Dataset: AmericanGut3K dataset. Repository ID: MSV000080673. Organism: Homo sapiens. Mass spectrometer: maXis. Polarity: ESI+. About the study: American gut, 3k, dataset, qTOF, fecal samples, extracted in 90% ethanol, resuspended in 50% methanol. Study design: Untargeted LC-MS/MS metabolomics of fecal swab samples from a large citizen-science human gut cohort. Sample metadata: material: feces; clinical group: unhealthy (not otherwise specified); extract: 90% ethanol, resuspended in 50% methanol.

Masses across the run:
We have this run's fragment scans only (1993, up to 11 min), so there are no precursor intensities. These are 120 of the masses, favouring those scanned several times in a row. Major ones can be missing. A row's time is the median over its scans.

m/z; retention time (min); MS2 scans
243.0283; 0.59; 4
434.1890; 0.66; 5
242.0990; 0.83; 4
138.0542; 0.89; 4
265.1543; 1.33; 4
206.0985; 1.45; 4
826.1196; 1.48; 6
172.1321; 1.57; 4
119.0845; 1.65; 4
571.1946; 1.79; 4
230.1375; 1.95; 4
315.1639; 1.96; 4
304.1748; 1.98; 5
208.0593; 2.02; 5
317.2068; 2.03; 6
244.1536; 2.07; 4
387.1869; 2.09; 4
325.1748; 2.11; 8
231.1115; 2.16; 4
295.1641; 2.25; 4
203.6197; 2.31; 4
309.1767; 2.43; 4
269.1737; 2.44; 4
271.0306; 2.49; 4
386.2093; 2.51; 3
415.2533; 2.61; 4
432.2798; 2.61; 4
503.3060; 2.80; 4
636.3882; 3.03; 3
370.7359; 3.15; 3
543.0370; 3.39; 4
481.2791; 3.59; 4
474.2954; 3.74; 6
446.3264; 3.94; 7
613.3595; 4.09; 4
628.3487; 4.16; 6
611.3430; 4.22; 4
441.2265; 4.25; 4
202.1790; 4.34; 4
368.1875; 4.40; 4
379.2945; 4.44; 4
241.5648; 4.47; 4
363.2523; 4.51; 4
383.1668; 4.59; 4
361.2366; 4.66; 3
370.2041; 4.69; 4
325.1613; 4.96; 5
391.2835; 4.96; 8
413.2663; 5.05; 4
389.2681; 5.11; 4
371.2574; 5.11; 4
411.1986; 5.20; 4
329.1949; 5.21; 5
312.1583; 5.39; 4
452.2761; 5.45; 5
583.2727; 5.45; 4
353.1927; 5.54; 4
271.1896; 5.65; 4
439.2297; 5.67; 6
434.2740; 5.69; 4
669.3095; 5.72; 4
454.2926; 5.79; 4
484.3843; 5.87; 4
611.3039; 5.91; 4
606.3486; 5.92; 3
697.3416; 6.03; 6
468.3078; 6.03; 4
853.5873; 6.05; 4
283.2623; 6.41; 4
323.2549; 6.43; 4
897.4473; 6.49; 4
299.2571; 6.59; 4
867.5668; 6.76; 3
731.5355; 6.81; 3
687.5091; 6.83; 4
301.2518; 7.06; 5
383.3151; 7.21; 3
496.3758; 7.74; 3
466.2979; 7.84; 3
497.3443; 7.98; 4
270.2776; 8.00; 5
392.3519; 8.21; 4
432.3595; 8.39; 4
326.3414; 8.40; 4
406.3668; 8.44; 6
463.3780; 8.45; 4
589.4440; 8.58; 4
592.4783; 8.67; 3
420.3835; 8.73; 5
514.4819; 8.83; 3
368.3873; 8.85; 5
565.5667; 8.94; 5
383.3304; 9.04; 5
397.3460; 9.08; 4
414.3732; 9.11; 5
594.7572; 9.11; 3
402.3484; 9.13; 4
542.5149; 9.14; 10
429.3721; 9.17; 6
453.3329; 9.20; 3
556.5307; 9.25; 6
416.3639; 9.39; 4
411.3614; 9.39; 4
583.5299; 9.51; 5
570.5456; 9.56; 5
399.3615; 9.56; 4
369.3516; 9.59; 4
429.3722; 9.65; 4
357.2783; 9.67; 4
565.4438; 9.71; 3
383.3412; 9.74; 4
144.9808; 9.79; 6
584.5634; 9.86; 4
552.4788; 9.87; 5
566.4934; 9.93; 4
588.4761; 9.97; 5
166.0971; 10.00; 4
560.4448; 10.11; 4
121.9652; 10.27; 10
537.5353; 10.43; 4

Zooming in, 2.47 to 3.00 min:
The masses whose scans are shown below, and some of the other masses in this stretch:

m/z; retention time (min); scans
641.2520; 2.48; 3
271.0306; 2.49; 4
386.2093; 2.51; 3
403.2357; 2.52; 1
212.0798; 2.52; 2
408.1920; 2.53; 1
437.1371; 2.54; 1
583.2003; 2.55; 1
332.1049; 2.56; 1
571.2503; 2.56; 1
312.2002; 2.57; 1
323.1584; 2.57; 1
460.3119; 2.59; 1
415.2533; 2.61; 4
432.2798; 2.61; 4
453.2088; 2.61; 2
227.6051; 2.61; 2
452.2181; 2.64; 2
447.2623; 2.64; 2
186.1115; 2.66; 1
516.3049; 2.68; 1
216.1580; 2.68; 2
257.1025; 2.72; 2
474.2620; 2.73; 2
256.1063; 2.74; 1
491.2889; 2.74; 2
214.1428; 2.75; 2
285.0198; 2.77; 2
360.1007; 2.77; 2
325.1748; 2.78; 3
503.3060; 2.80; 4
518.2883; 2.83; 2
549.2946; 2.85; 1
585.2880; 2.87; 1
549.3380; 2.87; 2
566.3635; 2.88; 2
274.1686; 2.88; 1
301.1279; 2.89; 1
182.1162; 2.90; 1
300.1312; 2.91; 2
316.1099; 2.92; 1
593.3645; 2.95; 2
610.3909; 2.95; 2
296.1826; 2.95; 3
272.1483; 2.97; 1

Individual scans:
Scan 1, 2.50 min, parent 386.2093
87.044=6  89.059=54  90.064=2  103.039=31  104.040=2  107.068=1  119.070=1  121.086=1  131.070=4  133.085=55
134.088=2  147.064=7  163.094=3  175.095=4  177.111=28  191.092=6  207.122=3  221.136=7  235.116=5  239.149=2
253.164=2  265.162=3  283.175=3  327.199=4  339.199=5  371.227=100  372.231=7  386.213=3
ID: Likely magnesium adduct ion: MgC13H34N2O9+. Estimated probability 0.74.

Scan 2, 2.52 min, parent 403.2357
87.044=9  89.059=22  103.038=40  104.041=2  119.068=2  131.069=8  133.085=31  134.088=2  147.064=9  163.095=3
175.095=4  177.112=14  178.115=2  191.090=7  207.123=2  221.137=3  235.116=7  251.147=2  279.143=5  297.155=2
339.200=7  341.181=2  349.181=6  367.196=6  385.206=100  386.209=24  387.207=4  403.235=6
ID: Likely magnesium adduct ion: MgC14H36N4O6Na+. Estimated probability 0.73.

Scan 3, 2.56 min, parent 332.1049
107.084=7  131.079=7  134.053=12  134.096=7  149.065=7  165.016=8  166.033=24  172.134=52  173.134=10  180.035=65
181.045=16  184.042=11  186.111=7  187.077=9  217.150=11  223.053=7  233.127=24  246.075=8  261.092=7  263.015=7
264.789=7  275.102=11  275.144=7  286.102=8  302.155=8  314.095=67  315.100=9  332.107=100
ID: Composition C16H18N3O3S+; not identified further. A better scan would help confirm this.

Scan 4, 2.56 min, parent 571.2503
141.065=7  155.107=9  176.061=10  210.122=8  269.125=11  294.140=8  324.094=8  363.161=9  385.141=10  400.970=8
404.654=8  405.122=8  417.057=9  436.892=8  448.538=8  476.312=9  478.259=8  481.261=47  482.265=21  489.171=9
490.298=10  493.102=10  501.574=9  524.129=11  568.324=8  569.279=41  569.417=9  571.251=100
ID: Tentative composition C29H40NaO10+.

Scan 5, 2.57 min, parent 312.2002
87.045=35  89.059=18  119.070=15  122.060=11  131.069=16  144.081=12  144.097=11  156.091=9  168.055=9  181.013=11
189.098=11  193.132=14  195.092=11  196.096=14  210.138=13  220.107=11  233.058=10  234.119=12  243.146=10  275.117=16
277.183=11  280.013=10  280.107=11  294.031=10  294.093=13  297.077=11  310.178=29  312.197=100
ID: Small ions: 122.060 C7H8NO+, 89.059 C4H9O2+. Commonly read as 89.059 (polyethylene glycol unit), though other structures fit. Formula: undetermined. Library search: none.

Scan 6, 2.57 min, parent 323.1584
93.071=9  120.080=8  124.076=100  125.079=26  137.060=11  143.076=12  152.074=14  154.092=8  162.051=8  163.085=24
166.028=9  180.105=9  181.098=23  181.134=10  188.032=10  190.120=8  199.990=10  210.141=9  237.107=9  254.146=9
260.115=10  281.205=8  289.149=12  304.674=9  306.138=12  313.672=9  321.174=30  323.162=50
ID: Tentative composition C16H23N2O5+. A better scan would help confirm this.

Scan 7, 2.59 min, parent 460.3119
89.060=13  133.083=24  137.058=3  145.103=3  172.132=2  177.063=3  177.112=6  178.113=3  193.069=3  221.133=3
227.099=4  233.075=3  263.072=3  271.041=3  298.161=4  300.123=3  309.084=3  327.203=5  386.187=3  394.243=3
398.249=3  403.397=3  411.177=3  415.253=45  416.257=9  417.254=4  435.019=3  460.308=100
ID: Losses from the precursor: C2H7N to 415.253. Likely formula C20H42O10 ([M+NH4]+, ion C20H46NO10+). Estimated probability 0.80. Class: Organooxygen compounds. A better scan would help confirm this.
Candidates for C20H42O10 [M+NH4]+, with the chance of each: PEG-10EO, CCOCCOCCOCCOCCOCCOCCOCCOCCOCCO, p=0.39; something else, p=0.61

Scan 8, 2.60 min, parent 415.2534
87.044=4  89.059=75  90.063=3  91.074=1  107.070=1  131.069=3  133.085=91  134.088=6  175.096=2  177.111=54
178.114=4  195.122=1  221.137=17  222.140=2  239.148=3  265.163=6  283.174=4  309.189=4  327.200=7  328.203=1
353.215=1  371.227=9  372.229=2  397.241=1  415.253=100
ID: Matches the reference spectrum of Nonaethylene glycol. Formula C18H38O10, ion [M+H]+, structure OCCOCCOCCOCCOCCOCCOCCOCCOCCO. Belongs to Organic oxygen compounds > Organooxygen compounds.

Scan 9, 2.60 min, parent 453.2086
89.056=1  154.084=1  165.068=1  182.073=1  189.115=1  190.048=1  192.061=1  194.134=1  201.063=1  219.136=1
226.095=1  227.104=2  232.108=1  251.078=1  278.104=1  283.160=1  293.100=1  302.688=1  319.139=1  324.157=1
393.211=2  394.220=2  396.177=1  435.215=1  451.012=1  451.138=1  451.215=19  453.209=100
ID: Appears at about the same time as scan 8, and together they fit one molecule, C18H38O10, as [M+H]+ there and [M+K]+ here. The ion is then C18H38KO10+.

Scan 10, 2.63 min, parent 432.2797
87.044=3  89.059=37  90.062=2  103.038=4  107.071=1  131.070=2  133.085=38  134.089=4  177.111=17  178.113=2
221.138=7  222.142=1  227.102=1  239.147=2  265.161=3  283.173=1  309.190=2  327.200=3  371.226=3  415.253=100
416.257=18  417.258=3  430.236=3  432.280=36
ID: Appears at about the same time as scan 8, and together they fit one molecule, C18H38O10, as [M+H]+ there and [M+NH4]+ here. Losses from the precursor: NH3 to 415.253. [M+NH4]+ of C18H38O10, probably Nonaethylene glycol, OCCOCCOCCOCCOCCOCCOCCOCCOCCO. Estimated probability 0.87. Class: Organooxygen compounds.
Candidates for C18H38O10 [M+NH4]+, with the chance of each: Nonaethylene glycol, OCCOCCOCCOCCOCCOCCOCCOCCOCCO, p=0.87; something else, p=0.13

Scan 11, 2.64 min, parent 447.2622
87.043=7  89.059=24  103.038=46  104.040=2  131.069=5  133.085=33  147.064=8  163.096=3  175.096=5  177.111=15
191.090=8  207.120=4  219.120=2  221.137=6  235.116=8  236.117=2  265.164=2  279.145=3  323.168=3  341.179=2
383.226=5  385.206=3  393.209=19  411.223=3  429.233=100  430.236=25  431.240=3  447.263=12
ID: Small ions: 103.038 C4H7O3+, 89.059 C4H9O2+, 87.043 C4H7O2+. Commonly read as 89.059 (polyethylene glycol unit), though other structures fit. Formula: undetermined. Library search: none.

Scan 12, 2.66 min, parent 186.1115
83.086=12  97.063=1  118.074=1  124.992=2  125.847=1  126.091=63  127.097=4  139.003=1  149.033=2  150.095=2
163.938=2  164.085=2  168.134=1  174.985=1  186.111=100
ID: Losses from the precursor: C2H4O2 to 126.091. Likely formula C9H15NO3 ([M+H]+, ion C9H16NO3+). A better scan would help confirm this. Estimated probability 0.88.

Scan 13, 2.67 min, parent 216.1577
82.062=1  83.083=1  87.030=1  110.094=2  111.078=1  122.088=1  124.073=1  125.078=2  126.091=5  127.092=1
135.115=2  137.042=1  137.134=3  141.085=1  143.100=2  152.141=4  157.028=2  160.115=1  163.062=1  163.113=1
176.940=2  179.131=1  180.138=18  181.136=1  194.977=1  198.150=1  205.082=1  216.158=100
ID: Losses from the precursor: CH2O2 + H2O to 152.141. Likely formula C11H21NO3 ([M+H]+, ion C11H22NO3+). A better scan would help confirm this. Estimated probability 0.76.

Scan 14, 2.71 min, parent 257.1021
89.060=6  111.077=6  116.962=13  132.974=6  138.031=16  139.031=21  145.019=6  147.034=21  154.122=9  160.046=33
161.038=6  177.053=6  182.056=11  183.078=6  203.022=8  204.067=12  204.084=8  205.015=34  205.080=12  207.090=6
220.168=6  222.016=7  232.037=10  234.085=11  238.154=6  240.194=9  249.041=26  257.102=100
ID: Small ions: 89.060 C4H9O2+. Commonly read as 89.060 (polyethylene glycol unit), though other structures fit. Formula: undetermined. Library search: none.

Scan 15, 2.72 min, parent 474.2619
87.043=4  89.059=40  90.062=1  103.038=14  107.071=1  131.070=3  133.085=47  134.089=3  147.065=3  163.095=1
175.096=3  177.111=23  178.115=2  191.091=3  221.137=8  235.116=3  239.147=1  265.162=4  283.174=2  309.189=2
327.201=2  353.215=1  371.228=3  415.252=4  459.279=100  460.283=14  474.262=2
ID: Small ions: 103.038 C4H7O3+, 89.059 C4H9O2+. Commonly read as 89.059 (polyethylene glycol unit), though other structures fit. Formula: undetermined. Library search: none.

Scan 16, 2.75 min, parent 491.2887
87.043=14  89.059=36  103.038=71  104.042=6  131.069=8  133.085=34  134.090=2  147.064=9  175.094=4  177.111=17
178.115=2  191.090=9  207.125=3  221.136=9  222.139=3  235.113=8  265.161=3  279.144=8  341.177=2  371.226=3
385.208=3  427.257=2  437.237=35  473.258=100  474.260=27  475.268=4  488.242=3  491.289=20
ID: Tentative composition C28H44O5P+. The call may need more than this one scan.

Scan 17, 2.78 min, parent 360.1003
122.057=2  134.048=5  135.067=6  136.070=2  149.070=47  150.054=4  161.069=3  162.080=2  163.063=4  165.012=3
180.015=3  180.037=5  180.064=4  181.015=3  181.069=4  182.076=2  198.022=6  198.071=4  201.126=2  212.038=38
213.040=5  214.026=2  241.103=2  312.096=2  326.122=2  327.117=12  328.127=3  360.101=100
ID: Formula C17H17N3O4S, ion [M+H]+. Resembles Omeprazole sulfide 5-carboxylic acid (COc1ccc2[nH]c(SCc3ncc(C(=O)O)c(OC)c3C)nc2c1) but not peak for peak; possibly an isomer.

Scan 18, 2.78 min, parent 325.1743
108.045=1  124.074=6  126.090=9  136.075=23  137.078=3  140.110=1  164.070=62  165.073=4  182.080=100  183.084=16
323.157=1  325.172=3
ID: Composition C16H25N2O5+; not identified further. A better scan would help confirm this. Estimated probability 0.91.

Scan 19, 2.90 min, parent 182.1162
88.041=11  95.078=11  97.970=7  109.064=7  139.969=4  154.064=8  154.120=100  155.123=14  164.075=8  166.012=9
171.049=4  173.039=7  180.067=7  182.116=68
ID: Losses from the precursor: CO to 154.120. Tentative composition C10H16NO2+.

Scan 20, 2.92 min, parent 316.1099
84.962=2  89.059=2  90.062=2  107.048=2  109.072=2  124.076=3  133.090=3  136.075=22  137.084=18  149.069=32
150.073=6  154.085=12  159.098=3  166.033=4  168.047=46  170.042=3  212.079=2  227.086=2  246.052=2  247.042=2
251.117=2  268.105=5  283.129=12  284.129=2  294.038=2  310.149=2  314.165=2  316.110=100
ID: [M+H]+ of C16H17N3O2S. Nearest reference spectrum Omeprazole 4-desmethylthioether, COc1ccc2[nH]c(SCc3[nH]cc(C)c(=O)c3C)nc2c1; the fit is partial, so an isomer is as likely. Belongs to Benzimidazoles.

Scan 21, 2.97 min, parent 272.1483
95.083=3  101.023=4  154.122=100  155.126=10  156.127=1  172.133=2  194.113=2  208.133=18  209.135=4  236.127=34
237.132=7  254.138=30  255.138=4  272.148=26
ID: Likely formula C13H21NO5 ([M+H]+, ion C13H22NO5+). Estimated probability 0.99. Class: Carboxylic acids and derivatives.
Candidates for C13H21NO5 [M+H]+, with the chance of each: O=C(O)CCC(=O)NCC1(CC(=O)O)CCCCC1 (in silico), p=0.20; something else, p=0.80

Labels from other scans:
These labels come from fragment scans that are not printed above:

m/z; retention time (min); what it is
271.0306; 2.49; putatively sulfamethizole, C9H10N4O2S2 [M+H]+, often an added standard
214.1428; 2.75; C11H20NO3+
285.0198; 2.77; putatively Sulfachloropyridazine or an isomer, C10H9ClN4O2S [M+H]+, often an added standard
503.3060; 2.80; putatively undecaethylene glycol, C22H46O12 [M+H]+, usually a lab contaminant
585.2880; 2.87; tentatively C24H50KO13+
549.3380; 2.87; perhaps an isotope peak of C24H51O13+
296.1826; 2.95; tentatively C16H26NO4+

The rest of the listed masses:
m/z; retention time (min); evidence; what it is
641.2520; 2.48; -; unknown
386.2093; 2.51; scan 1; probably a magnesium adduct ion
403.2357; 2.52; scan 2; probably a magnesium adduct ion, in a PEG-type series, so probably a contaminant
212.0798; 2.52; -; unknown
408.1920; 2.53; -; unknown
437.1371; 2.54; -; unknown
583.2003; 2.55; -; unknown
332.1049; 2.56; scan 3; probably C16H18N3O3S+
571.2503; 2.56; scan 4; tentatively C29H40NaO10+
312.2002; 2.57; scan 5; unknown
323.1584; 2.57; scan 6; tentatively C16H23N2O5+
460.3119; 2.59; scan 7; probably C20H42O10 [M+NH4]+
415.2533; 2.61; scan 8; putatively Nonaethylene glycol, C18H38O10 [M+H]+, usually a lab contaminant
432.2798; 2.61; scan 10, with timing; probably [M+NH4]+ of the molecule that gives 415.2533 (putatively Nonaethylene glycol), usually a lab contaminant
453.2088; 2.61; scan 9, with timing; probably [M+K]+ of the molecule that gives 415.2533 (putatively Nonaethylene glycol), usually a lab contaminant
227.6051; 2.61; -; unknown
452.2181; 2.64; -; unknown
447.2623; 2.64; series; probably a PEG-type polymer or detergent, one of a series with steps of C2H4O
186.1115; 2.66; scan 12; probably C9H15NO3 [M+H]+
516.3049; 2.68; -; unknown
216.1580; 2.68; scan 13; probably C11H21NO3 [M+H]+
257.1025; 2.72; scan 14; unknown
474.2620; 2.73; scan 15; unknown
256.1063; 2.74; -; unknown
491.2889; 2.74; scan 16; tentatively C28H44O5P+, in a PEG-type series, so probably a contaminant
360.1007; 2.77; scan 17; tentatively Omeprazole sulfide 5-carboxylic acid or an isomer, C17H17N3O4S [M+H]+
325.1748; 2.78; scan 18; probably C16H25N2O5+
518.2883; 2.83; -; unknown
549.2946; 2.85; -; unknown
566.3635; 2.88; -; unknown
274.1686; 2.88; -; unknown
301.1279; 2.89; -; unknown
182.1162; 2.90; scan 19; tentatively C10H16NO2+
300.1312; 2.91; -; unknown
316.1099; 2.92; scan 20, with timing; tentatively Omeprazole 4-desmethylthioether or an isomer, C16H17N3O2S [M+H]+, though it may just be [M+2Na-H]+ of the molecule that gives 272.1483 (C13H21NO5)
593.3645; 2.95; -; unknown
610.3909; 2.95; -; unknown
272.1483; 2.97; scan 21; probably C13H21NO5 [M+H]+

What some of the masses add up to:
- At 2.61 min, 3 masses probably come from one molecule, putatively Nonaethylene glycol (C18H38O10), usually a lab contaminant: 415.2533 [M+H]+, 432.2798 [M+NH4]+ and 453.2088 [M+K]+.